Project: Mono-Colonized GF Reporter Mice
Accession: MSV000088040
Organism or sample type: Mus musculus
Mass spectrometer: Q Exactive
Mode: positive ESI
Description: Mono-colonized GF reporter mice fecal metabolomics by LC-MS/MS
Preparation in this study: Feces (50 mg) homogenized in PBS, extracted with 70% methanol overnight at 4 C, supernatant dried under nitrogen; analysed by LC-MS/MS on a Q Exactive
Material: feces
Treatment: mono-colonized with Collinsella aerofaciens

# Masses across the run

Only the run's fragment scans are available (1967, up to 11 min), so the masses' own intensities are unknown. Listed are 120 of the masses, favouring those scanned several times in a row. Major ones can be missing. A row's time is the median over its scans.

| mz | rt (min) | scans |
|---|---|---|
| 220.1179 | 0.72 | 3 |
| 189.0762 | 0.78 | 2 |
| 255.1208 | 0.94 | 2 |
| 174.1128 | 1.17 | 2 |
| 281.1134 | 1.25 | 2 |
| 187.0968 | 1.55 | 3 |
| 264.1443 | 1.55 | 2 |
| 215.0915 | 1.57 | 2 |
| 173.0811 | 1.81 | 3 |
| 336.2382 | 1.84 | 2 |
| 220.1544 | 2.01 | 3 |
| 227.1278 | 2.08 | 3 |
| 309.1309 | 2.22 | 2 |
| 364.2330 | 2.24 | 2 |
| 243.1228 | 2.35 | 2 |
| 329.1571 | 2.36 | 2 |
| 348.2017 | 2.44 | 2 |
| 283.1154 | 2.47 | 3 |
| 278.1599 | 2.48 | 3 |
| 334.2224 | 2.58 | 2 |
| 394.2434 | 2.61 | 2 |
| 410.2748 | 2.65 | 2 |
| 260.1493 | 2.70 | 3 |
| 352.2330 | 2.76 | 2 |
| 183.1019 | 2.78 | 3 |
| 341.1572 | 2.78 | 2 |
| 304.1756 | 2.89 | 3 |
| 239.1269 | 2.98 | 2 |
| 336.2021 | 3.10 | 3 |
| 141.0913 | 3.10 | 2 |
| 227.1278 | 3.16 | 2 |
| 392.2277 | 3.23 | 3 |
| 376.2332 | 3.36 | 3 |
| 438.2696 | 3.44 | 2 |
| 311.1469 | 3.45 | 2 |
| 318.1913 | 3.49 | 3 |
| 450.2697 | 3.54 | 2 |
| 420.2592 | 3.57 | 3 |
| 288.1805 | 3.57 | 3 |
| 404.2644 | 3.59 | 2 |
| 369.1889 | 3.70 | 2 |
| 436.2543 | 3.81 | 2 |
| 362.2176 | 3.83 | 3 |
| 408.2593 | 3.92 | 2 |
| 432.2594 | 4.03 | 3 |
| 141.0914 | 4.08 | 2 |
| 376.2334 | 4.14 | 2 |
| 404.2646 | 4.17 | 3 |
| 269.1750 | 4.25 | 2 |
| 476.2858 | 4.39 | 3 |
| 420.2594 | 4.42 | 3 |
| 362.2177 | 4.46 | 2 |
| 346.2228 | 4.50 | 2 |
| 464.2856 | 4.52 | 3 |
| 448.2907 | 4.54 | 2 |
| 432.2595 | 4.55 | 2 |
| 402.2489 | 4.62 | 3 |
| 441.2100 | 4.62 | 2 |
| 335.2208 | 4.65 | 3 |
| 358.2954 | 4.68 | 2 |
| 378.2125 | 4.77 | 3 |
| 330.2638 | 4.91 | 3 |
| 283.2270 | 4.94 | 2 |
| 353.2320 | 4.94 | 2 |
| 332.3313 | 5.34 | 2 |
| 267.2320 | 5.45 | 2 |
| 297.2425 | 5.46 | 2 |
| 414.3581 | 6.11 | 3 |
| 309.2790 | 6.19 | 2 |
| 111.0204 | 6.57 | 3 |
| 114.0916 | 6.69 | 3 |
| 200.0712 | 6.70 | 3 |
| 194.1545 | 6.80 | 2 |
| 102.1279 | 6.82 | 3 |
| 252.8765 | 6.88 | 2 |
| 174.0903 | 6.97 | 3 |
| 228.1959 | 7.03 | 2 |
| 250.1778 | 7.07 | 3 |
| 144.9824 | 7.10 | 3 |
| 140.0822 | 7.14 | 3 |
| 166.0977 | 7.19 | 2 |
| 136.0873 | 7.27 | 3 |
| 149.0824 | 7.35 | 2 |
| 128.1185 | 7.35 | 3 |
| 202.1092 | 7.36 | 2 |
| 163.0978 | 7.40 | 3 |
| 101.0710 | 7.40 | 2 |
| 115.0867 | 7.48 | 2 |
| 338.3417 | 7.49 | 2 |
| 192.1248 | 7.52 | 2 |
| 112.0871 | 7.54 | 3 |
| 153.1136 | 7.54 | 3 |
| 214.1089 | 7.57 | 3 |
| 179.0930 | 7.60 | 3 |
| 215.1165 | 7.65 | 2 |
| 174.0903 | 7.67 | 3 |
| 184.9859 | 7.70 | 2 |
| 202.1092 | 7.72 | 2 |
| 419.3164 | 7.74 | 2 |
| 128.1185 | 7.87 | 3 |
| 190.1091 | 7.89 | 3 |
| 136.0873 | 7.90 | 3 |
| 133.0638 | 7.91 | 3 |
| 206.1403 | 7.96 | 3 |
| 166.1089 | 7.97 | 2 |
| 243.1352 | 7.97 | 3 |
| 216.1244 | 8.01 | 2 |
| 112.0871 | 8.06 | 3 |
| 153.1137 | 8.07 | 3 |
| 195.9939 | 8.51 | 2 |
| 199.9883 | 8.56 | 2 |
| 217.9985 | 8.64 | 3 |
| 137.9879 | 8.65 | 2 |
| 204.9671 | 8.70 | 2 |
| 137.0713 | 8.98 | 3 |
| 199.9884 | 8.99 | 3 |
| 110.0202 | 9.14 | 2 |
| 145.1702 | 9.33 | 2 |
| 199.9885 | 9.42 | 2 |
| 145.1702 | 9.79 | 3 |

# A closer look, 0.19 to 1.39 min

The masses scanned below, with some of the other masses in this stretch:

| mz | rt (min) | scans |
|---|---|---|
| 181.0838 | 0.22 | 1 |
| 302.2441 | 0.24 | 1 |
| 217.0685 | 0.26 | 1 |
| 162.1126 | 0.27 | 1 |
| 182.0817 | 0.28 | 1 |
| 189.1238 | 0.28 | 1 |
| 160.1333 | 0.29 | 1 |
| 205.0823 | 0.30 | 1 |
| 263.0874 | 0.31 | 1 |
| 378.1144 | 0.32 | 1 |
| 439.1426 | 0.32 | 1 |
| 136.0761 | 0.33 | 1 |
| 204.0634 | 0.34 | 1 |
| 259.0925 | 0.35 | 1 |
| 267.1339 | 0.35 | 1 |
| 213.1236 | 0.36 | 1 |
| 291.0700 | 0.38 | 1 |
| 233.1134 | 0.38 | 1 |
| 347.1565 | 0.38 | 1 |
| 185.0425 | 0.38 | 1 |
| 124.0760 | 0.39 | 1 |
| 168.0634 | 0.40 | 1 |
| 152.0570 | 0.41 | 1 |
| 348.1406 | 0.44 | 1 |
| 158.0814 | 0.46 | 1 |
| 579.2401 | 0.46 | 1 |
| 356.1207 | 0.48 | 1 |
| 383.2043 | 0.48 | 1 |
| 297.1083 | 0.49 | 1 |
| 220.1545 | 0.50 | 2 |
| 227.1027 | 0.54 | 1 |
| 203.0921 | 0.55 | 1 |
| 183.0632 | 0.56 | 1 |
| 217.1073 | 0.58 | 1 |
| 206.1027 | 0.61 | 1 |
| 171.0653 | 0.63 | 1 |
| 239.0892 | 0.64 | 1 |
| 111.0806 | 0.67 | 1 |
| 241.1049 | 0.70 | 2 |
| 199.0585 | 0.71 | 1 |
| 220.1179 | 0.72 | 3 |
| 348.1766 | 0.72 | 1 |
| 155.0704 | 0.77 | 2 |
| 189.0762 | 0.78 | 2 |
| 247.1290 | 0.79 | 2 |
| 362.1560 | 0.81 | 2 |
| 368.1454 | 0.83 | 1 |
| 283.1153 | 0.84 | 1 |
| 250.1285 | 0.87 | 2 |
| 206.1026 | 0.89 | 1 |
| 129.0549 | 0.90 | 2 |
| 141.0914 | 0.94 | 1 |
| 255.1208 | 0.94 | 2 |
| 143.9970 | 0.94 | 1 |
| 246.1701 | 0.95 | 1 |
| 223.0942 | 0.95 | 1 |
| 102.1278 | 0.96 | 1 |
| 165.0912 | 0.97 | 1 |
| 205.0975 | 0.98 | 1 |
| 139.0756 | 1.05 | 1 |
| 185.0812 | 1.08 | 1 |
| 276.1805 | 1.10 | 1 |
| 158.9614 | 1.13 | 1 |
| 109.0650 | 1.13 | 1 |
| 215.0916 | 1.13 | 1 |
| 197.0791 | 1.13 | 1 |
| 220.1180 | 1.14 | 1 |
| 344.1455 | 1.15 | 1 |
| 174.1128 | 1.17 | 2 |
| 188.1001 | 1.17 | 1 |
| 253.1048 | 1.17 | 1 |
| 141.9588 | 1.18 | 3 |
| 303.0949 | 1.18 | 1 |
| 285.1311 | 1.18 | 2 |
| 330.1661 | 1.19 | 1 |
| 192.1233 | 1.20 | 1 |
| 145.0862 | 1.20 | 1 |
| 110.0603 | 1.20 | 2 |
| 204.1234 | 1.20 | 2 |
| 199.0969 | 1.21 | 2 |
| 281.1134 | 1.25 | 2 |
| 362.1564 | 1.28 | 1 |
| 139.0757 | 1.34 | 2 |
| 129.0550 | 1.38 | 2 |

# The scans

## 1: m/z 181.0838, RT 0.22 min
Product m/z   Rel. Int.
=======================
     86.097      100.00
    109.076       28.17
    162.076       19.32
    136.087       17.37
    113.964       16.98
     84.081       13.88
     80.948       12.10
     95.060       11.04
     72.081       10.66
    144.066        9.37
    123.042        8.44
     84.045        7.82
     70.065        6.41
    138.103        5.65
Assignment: By mass alone: 109.076 C6H9N2+, 72.081 C4H10N+, 70.065 C4H8N+.

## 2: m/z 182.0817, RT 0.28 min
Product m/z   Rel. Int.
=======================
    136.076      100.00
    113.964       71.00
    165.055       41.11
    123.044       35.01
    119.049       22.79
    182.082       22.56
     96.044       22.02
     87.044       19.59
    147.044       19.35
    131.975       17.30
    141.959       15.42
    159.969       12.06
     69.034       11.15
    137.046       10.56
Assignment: [M+H]+ of C9H11NO3; best candidate, uncertain: Tyrosine, NC(Cc1ccc(O)cc1)C(=O)O.
Chance of each structure for C9H11NO3 [M+H]+:
  Tyrosine, NC(Cc1ccc(O)cc1)C(=O)O 67%
  not listed 33%
Peaks:
  69.034 = C4H5O+
  87.044 = C4H7O2+ (C5H5NO lost)
  96.044 = C5H6NO+ (C4H6O2 lost)
  119.049 = C8H7O+ (CH5NO2 lost)
  123.044 = C7H7O2+ (C2H5NO lost)
  136.076 = C8H10NO+ (CH2O2 lost)
  147.044 = C9H7O2+ (H2O + NH3 lost)
  165.055 = C9H9O3+ (NH3 lost)
  182.082 = C9H12NO3+ (precursor)

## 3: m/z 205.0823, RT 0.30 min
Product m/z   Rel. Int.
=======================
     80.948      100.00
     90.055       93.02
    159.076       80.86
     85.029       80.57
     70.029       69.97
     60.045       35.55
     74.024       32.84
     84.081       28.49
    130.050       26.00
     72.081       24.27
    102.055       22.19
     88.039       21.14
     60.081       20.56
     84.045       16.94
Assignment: C7H13N2O5+; most likely C7H12N2O5 as [M+H]+. No structure assigned.
Chance of each structure for C7H12N2O5 [M+H]+:
  aspartylalanine, CC(NC(=O)C(N)CC(=O)O)C(=O)O 17%
  beta-aspartyl-alanine, CC(NC(=O)CC(N)C(=O)O)C(=O)O 14%
  not listed 69%
Peaks:
  60.045 = C2H6NO+
  60.081 = C3H10N+
  70.029 = C3H4NO+
  72.081 = C4H10N+
  74.024 = C2H4NO2+
  84.045 = C4H6NO+
  84.081 = C5H10N+
  85.029 = C4H5O2+
  88.039 = C3H6NO2+
  90.055 = C3H8NO2+
  102.055 = C4H8NO2+
  130.050 = C5H8NO3+ (C2H5NO2 lost)
  159.076 = C6H11N2O3+ (CH2O2 lost)

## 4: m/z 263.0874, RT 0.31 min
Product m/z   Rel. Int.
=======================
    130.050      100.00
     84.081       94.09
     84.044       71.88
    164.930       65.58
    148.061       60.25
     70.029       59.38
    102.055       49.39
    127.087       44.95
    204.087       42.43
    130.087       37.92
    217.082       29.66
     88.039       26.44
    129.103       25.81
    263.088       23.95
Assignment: Tentatively Asp-Glu, NC(CC(=O)O)C(=O)NC(CCC(=O)O)C(=O)O or a related isomer (C9H14N2O7, [M+H]+).
Peaks:
  70.029 = C3H4NO+
  84.044 = C4H6NO+
  84.081 = C5H10N+
  88.039 = C3H6NO2+
  102.055 = C4H8NO2+
  127.087 = C6H11N2O+
  129.103 = C6H13N2O+
  130.050 = C5H8NO3+
  130.087 = C6H12NO2+
  148.061 = C5H10NO4+
  204.087 = C8H14NO5+ (CHNO2 lost)
  217.082 = C8H13N2O5+ (CH2O2 lost)
  263.088 = C9H15N2O7+ (precursor)

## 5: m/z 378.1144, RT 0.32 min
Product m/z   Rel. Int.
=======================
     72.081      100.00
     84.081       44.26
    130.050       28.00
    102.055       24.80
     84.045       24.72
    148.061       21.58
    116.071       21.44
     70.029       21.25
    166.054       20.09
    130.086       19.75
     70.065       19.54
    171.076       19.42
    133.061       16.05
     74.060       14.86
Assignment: C13H20N3O10+; most likely C13H19N3O10 as [M+H]+. No structure assigned.
Peaks:
  70.029 = C3H4NO+
  70.065 = C4H8N+
  72.081 = C4H10N+
  74.060 = C3H8NO+
  84.045 = C4H6NO+
  84.081 = C5H10N+
  102.055 = C4H8NO2+
  116.071 = C5H10NO2+
  130.050 = C5H8NO3+
  130.086 = C6H12NO2+
  133.061 = C4H9N2O3+
  148.061 = C5H10NO4+
  166.054 = C11H6N2+•
  171.076 = C7H11N2O3+

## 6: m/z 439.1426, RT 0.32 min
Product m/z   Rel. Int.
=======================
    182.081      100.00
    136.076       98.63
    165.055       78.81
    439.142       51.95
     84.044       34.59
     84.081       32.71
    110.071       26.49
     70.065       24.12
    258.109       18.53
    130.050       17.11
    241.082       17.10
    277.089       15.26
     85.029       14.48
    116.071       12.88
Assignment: Mass differences fit C6H10O5 to 277.089. By mass alone: 136.076 C8H10NO+, 130.050 C5H8NO3+, 116.071 C5H10NO2+, 110.071 C5H8N3+, 85.029 C4H5O2+, 84.081 C5H10N+, 84.044 C4H6NO+, 70.065 C4H8N+. Commonly read as 136.076 (tyrosine immonium), 110.071 (histidine immonium), 84.081 (lysine or pipecolate immonium), though other structures fit.

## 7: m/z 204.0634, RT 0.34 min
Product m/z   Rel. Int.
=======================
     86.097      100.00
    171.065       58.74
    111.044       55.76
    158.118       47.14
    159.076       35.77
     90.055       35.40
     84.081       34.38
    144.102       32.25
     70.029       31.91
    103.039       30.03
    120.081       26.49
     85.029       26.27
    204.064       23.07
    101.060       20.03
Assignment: Comes out with scan 2, and the two masses fit one molecule, C9H11NO3, as [M+H]+ there and [M+Na]+ here. The ion is then C9H11NNaO3+.
Peaks:
  70.029 = C3H4NO+
  84.081 = C5H10N+
  85.029 = C4H5O2+
  90.055 = C3H8NO2+
  101.060 = C5H9O2+
  103.039 = C4H7O3+
  111.044 = C6H7O2+ (C3H4NNaO lost)
  120.081 = C8H10N+ (CHNaO3 lost)
  204.064 = C9H11NNaO3+ (precursor)

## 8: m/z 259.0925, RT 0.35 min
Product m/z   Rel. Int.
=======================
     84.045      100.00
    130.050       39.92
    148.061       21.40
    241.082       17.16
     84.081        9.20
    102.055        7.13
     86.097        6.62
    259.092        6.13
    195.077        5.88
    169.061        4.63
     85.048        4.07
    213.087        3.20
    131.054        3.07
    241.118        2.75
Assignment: Tentatively Glu-glu, NC(CCC(=O)O)C(=O)NC(CCC(=O)O)C(=O)O or a related isomer (C10H16N2O7, [M+H-H2O]+). Class: Carboxylic acids and derivatives.
Peaks:
  84.045 = C4H6NO+
  84.081 = C5H10N+
  86.097 = C5H12N+
  102.055 = C4H8NO2+
  130.050 = C5H8NO3+
  148.061 = C5H10NO4+
  169.061 = C7H9N2O3+ (C3H6O3 lost)
  195.077 = C9H11N2O3+ (CH2O2 + H2O lost)
  241.082 = C10H13N2O5+ (H2O lost)
  259.092 = C10H15N2O6+ (precursor)

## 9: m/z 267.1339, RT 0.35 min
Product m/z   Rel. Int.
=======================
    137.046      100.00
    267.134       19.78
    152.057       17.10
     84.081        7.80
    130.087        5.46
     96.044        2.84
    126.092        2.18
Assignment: Ion formula C13H19N2O4+; adduct and structure open. A better scan would help confirm this.

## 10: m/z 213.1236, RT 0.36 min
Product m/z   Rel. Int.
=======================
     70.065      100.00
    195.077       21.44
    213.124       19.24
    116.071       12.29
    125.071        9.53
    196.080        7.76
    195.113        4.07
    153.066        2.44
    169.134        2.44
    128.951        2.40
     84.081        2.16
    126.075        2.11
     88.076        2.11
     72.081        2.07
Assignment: Likely Pro-Pro, O=C(O)C1CCCN1C(=O)C1CCCN1 or a close isomer (C10H16N2O3, [M+H]+). Class: Carboxylic acids and derivatives.
Peaks:
  70.065 = C4H8N+
  116.071 = C5H10NO2+ (C5H7NO lost)
  125.071 = C6H9N2O+ (C4H8O2 lost)
  195.113 = C10H15N2O2+ (H2O lost)
  213.124 = C10H17N2O3+ (precursor)

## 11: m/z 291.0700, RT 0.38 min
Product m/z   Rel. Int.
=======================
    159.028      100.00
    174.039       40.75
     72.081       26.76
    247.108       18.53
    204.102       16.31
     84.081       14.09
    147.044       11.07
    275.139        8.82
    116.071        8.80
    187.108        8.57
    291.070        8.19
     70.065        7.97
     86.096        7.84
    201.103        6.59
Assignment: Tentatively Inosine, O=c1nc[nH]c2c1ncn2C1OC(CO)C(O)C1O or a related isomer (C10H12N4O5, [M+Na]+).
Chance of each structure for C10H12N4O5 [M+Na]+:
  Inosine, O=c1nc[nH]c2c1ncn2C1OC(CO)C(O)C1O 35%
  not listed 65%
Peaks:
  70.065 = C4H8N+
  72.081 = C4H10N+
  84.081 = C5H10N+
  116.071 = C5H10NO2+
  159.028 = C5H4N4NaO+
  174.039 = C4H6N4O4+•
  291.070 = C10H12N4NaO5+ (precursor)

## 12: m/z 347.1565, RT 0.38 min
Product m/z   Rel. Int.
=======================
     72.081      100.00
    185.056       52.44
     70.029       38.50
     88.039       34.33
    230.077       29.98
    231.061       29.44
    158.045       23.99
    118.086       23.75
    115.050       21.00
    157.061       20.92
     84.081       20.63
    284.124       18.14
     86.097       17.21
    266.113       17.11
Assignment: C13H23N4O7+; most likely C13H22N4O7 as [M+H]+. No structure assigned.
Chance of each structure for C13H22N4O7 [M+H]+:
  Asp-Asn-Val, CC(C)C(NC(=O)C(CC(N)=O)NC(=O)C(N)CC(=O)O)C(=O)O 7%
  Asn-Asp-Val, CC(C)C(NC(=O)C(CC(=O)O)NC(=O)C(N)CC(N)=O)C(=O)O 6%
  not listed 87%
Peaks:
  70.029 = C3H4NO+
  72.081 = C4H10N+
  84.081 = C5H10N+
  86.097 = C5H12N+
  88.039 = C3H6NO2+
  115.050 = C4H7N2O2+
  118.086 = C5H12NO2+
  157.061 = C6H9N2O3+
  158.045 = C6H8NO4+
  185.056 = C7H9N2O4+
  230.077 = C8H12N3O5+
  231.061 = C8H11N2O6+
  266.113 = C12H16N3O4+
  284.124 = C12H18N3O5+ (CH5NO2 lost)

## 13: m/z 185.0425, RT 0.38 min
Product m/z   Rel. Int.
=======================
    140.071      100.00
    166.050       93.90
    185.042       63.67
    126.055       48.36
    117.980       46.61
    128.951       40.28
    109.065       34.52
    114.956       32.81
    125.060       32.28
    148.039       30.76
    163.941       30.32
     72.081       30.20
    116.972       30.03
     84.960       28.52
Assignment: No confident match or formula.

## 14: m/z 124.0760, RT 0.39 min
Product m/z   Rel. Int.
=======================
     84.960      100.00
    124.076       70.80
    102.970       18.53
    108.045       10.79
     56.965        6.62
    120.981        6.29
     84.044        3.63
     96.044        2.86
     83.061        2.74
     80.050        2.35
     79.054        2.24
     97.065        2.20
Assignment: Tentative composition C7H10NO+. May be an in-source fragment. Much of the strong signal is not assigned to this ion.

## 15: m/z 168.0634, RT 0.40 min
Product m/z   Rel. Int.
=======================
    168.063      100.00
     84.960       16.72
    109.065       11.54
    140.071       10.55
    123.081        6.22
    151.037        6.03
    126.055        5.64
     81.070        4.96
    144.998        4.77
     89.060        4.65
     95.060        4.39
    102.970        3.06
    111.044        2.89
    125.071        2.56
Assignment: Ion formula C6H11NNaO3+; adduct and structure open. Another ion of the same compound would help confirm this.

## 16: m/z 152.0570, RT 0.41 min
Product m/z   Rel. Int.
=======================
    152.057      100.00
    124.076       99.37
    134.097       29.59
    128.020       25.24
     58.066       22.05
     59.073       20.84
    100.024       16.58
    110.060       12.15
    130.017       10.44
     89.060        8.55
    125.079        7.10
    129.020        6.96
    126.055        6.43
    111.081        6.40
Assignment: Tentative composition C5H6N5O+.

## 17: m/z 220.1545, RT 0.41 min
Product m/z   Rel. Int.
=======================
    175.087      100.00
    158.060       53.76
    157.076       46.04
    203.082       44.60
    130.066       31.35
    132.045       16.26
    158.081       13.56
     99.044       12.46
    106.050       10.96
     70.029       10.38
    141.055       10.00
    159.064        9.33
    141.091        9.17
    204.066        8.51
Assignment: Ion formula C10H22NO4+; adduct and structure open. A better scan would help confirm this. Much of the strong signal is not assigned to this ion.

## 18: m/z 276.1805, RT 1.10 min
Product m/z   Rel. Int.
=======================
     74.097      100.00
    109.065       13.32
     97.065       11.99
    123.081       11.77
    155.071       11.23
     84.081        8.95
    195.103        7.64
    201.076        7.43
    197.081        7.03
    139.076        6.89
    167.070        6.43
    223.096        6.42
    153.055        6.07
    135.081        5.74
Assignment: Tentative composition C13H26NO5+. A better scan would help confirm this.
Peaks:
  74.097 = C4H12N+
  84.081 = C5H10N+
  97.065 = C6H9O+
  109.065 = C7H9O+
  135.081 = C9H11O+
  139.076 = C8H11O2+
  195.103 = C11H15O3+

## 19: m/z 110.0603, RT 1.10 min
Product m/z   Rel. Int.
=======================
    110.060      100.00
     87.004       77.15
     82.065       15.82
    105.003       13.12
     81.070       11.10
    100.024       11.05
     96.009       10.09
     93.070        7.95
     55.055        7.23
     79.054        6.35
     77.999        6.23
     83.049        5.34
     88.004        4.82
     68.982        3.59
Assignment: Ion formula C6H8NO+; adduct and structure open. A better scan would help confirm this. Much of the strong signal is not assigned to this ion.

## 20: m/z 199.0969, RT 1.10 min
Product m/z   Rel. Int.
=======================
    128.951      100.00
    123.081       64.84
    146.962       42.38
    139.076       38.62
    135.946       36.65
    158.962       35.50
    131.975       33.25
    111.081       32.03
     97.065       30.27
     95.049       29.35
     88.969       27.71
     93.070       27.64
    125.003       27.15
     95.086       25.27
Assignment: Ion formula C10H15O4+; adduct and structure open. A better scan would help confirm this. Much of the strong signal is not assigned to this ion.

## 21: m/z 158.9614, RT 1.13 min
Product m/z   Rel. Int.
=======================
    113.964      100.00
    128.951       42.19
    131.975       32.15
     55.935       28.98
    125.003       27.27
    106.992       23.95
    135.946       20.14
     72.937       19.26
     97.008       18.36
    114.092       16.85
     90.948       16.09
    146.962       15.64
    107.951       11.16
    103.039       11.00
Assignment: Likely salt cluster ion.

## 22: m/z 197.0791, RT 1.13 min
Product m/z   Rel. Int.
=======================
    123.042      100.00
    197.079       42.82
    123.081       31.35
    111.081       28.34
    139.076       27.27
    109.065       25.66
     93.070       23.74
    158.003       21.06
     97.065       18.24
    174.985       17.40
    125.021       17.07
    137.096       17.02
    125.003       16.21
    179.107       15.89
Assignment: Tentative composition C8H14NaO4+. The call may need more than this one scan.
Peaks:
  93.070 = C7H9+
  97.065 = C6H9O+
  109.065 = C7H9O+
  111.081 = C7H11O+ (CH3NaO3 lost)
  123.042 = C5H8NaO2+ (C3H6O2 lost)
  125.021 = C4H6NaO3+ (C4H8O lost)
  139.076 = C8H11O2+
  197.079 = C8H14NaO4+ (precursor)

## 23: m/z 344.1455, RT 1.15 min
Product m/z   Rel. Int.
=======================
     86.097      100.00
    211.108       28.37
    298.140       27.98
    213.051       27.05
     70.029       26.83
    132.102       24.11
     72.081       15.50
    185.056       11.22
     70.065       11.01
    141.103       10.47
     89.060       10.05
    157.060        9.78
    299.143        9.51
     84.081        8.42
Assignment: C14H22N3O7+; most likely C14H21N3O7 as [M+H]+. No structure assigned.
Peaks:
  70.029 = C3H4NO+
  70.065 = C4H8N+
  72.081 = C4H10N+
  84.081 = C5H10N+
  86.097 = C5H12N+
  89.060 = C4H9O2+
  132.102 = C6H14NO2+
  141.103 = C7H13N2O+
  157.060 = C6H9N2O3+
  185.056 = C7H9N2O4+
  211.108 = C10H15N2O3+
  213.051 = C8H9N2O5+
  298.140 = C13H20N3O5+ (CH2O2 lost)

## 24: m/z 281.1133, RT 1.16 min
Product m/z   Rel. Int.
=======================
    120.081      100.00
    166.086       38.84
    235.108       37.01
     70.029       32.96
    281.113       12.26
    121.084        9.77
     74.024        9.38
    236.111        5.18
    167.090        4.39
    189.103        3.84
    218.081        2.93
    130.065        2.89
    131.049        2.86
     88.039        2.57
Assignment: [M+H]+ of C13H16N2O5; best candidate, uncertain: beta-aspartyl-phenylalanine, NC(CC(=O)NC(Cc1ccccc1)C(=O)O)C(=O)O.
Chance of each structure for C13H16N2O5 [M+H]+:
  beta-aspartyl-phenylalanine, NC(CC(=O)NC(Cc1ccccc1)C(=O)O)C(=O)O 62%
  Asp-Phe, NC(CC(=O)O)C(=O)NC(Cc1ccccc1)C(=O)O 5%
  not listed 33%
Peaks:
  70.029 = C3H4NO+
  74.024 = C2H4NO2+
  120.081 = C8H10N+
  166.086 = C9H12NO2+
  235.108 = C12H15N2O3+ (CH2O2 lost)
  281.113 = C13H17N2O5+ (precursor)

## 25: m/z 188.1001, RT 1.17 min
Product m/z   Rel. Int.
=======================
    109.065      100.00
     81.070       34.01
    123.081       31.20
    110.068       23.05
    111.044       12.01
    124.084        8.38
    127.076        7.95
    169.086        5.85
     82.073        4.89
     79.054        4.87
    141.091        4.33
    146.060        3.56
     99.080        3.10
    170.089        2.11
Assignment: C9H15O4+; most likely C9H14O4 as [M+H]+. No structure assigned. The selected precursor is its M+1 isotope peak.

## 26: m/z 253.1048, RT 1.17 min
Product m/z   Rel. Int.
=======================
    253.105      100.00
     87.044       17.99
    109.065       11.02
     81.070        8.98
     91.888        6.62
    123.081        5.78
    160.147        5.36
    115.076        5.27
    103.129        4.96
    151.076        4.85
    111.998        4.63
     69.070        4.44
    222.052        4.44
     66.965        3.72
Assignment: C11H18NaO5+; most likely C11H18O5 as [M+Na]+. No structure assigned. Another ion of the same compound would help confirm this.
Peaks:
  69.070 = C5H9+
  81.070 = C6H9+
  87.044 = C4H7O2+
  109.065 = C7H9O+
  115.076 = C6H11O2+
  151.076 = C9H11O2+
  253.105 = C11H18NaO5+ (precursor)

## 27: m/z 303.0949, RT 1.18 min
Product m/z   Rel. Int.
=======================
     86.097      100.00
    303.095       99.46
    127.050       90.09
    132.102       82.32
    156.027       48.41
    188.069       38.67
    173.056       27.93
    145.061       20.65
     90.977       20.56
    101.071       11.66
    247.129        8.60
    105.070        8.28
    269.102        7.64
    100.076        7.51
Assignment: Comes out with scan 24, and together they fit one molecule, C13H16N2O5, as [M+H]+ there and [M+Na]+ here. Going by this scan only: Tentatively Asp-Phe, NC(CC(=O)O)C(=O)NC(Cc1ccccc1)C(=O)O or a related isomer (C13H16N2O5, [M+Na]+).
Peaks:
  86.097 = C5H12N+
  100.076 = C5H10NO+
  101.071 = C4H9N2O+
  105.070 = C8H9+
  127.050 = C5H7N2O2+
  145.061 = C5H9N2O3+
  156.027 = C4H7NNaO4+
  173.056 = C6H9N2O4+
  188.069 = C9H11NNaO2+
  303.095 = C13H16N2NaO5+ (precursor)

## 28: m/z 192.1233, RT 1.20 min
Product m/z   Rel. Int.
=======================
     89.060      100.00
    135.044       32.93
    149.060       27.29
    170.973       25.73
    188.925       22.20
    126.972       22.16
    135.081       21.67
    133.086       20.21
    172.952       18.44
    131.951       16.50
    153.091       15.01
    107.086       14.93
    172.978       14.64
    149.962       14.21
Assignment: Tentative composition C8H18NO4+. Much of the strong signal is not assigned to this ion.

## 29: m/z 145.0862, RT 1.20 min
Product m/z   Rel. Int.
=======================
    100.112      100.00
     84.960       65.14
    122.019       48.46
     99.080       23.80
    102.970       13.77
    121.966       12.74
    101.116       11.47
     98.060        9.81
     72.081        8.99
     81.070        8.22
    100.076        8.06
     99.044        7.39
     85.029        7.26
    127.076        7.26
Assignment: C7H13O3+; most likely C7H12O3 as [M+H]+. No structure assigned. Much of the strong signal is not assigned to this ion.

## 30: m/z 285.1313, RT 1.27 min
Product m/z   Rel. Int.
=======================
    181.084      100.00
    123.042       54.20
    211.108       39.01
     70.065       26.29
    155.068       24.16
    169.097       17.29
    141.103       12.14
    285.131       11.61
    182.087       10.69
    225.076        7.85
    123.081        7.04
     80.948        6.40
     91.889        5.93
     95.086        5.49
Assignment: By mass alone: 141.103 C7H13N2O+, 95.086 C7H11+, 70.065 C4H8N+. Commonly read as 70.065 (proline immonium), though other structures fit.

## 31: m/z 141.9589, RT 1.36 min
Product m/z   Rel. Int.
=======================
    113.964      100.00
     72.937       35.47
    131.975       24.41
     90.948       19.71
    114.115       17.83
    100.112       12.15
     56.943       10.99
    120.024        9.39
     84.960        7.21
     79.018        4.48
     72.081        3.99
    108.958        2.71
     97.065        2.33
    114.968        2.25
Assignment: Likely inorganic or metal-containing ion.

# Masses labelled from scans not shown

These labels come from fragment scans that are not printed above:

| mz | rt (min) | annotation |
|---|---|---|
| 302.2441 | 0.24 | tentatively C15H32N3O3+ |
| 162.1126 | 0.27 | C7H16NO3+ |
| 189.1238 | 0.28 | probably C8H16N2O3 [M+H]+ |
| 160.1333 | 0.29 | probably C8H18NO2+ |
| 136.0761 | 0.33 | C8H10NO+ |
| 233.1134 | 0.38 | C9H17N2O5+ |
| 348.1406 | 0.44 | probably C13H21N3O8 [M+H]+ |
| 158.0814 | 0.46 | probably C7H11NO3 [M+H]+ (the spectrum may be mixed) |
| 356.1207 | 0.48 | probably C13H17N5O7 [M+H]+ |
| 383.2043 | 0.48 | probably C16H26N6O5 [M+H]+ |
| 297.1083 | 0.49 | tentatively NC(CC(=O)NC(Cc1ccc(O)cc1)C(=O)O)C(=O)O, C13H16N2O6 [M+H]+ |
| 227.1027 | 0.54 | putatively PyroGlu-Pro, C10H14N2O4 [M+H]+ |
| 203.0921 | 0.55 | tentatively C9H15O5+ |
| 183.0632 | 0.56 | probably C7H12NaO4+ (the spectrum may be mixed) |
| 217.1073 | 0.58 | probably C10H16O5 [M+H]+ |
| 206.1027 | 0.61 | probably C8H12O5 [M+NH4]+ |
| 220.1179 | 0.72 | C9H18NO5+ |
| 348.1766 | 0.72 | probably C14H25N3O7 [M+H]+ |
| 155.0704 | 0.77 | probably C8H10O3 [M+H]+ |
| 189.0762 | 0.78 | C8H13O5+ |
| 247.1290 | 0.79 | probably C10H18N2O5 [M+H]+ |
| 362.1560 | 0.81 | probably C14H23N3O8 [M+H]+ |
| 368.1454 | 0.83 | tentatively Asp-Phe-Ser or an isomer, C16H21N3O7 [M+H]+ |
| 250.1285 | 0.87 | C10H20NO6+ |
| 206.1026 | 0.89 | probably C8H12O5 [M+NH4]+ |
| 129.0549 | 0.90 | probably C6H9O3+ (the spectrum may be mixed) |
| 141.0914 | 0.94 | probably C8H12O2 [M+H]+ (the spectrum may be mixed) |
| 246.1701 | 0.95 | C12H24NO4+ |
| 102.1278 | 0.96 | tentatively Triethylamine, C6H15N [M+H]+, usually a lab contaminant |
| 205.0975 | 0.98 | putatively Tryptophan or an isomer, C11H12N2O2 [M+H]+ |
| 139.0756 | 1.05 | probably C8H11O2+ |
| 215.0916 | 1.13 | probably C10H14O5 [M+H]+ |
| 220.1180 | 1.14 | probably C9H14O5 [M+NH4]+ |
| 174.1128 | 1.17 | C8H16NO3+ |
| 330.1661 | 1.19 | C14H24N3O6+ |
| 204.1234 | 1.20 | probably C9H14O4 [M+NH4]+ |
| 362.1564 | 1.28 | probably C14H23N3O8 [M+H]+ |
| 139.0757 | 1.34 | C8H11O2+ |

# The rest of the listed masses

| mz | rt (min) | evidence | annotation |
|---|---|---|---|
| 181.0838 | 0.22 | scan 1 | unknown |
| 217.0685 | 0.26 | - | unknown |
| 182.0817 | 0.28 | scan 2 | tentatively Tyrosine, C9H11NO3 [M+H]+ |
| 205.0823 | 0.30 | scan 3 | probably C7H12N2O5 [M+H]+ |
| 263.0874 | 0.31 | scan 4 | tentatively Asp-Glu or an isomer, C9H14N2O7 [M+H]+ |
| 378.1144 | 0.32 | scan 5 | probably C13H19N3O10 [M+H]+ |
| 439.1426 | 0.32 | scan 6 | unknown |
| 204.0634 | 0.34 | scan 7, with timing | probably [M+Na]+ of the molecule that gives 182.0817 (tentatively Tyrosine) |
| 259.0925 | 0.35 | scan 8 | tentatively Glu-glu or an isomer, C10H16N2O7 [M+H-H2O]+ |
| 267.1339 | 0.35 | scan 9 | probably C13H19N2O4+ |
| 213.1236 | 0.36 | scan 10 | likely Pro-Pro or an isomer, C10H16N2O3 [M+H]+ |
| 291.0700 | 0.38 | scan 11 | tentatively Inosine or an isomer, C10H12N4O5 [M+Na]+ |
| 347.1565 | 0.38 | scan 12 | probably C13H22N4O7 [M+H]+ |
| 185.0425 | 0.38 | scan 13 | unknown |
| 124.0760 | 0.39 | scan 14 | tentatively C7H10NO+ (the spectrum may be mixed) |
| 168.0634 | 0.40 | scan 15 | probably C6H11NNaO3+ |
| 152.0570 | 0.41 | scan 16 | tentatively C5H6N5O+ |
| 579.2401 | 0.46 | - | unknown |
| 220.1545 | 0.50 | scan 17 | probably C10H22NO4+ (the spectrum may be mixed) |
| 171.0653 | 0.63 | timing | probably [M+H-H2O]+ of the molecule that gives 206.1027 (C8H12O5) |
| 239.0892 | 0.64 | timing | probably [M+Na]+ of the molecule that gives 217.1073 (C10H16O5) |
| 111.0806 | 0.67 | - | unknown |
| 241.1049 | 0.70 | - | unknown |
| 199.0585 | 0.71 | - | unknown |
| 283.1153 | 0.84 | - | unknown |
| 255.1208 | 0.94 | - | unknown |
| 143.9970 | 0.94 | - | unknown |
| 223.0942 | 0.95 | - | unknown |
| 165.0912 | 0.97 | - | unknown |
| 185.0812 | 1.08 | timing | probably [M+H-H2O]+ of the molecule that gives 220.1180 (C9H14O5) |
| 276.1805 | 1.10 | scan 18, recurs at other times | tentatively C13H26NO5+ (perhaps background, or a peak's tail) |
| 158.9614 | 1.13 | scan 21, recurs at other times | probably a salt cluster ion (perhaps background, or a peak's tail) |
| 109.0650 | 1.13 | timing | probably [M+H-2H2O]+ of the molecule that gives 145.0862 (C7H12O3) |
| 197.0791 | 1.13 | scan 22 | tentatively C8H14NaO4+ |
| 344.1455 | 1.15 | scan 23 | probably C14H21N3O7 [M+H]+ |
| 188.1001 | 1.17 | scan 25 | perhaps an isotope peak of C9H15O4+ |
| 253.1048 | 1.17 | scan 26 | probably C11H18O5 [M+Na]+ |
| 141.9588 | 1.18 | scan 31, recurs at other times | probably an inorganic or metal-containing ion (perhaps background, or a peak's tail) |
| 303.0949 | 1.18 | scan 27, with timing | tentatively Asp-Phe or an isomer, C13H16N2O5 [M+Na]+, though it may just be [M+Na]+ of the molecule that gives 281.1134 (tentatively beta-aspartyl-phenylalanine) |
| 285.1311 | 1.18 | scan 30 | unknown |
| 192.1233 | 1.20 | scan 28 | tentatively C8H18NO4+ (the spectrum may be mixed) |
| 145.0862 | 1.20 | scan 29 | probably C7H12O3 [M+H]+ (the spectrum may be mixed) |
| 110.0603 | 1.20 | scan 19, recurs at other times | probably C6H8NO+ (the spectrum may be mixed) (perhaps background, or a peak's tail) |
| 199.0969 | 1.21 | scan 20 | probably C10H15O4+ (the spectrum may be mixed) |
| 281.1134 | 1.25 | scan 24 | tentatively beta-aspartyl-phenylalanine, C13H16N2O5 [M+H]+ |
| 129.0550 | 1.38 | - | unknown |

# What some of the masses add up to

- At 0.28 min, 2 masses probably come from one molecule, tentatively Tyrosine (C9H11NO3): 182.0817 [M+H]+ and 204.0634 [M+Na]+.
- At 0.58 min, 2 masses probably come from one molecule, C10H16O5: 217.1073 [M+H]+ and 239.0892 [M+Na]+.
- At 0.61 min, 2 masses probably come from one molecule, C8H12O5: 206.1027 [M+NH4]+ and 171.0653 [M+H-H2O]+.
- At 1.14 min, 2 masses probably come from one molecule, C9H14O5: 220.1180 [M+NH4]+ and 185.0812 [M+H-H2O]+.
- At 1.20 min, 2 masses probably come from one molecule, C7H12O3: 145.0862 [M+H]+ and 109.0650 [M+H-2H2O]+.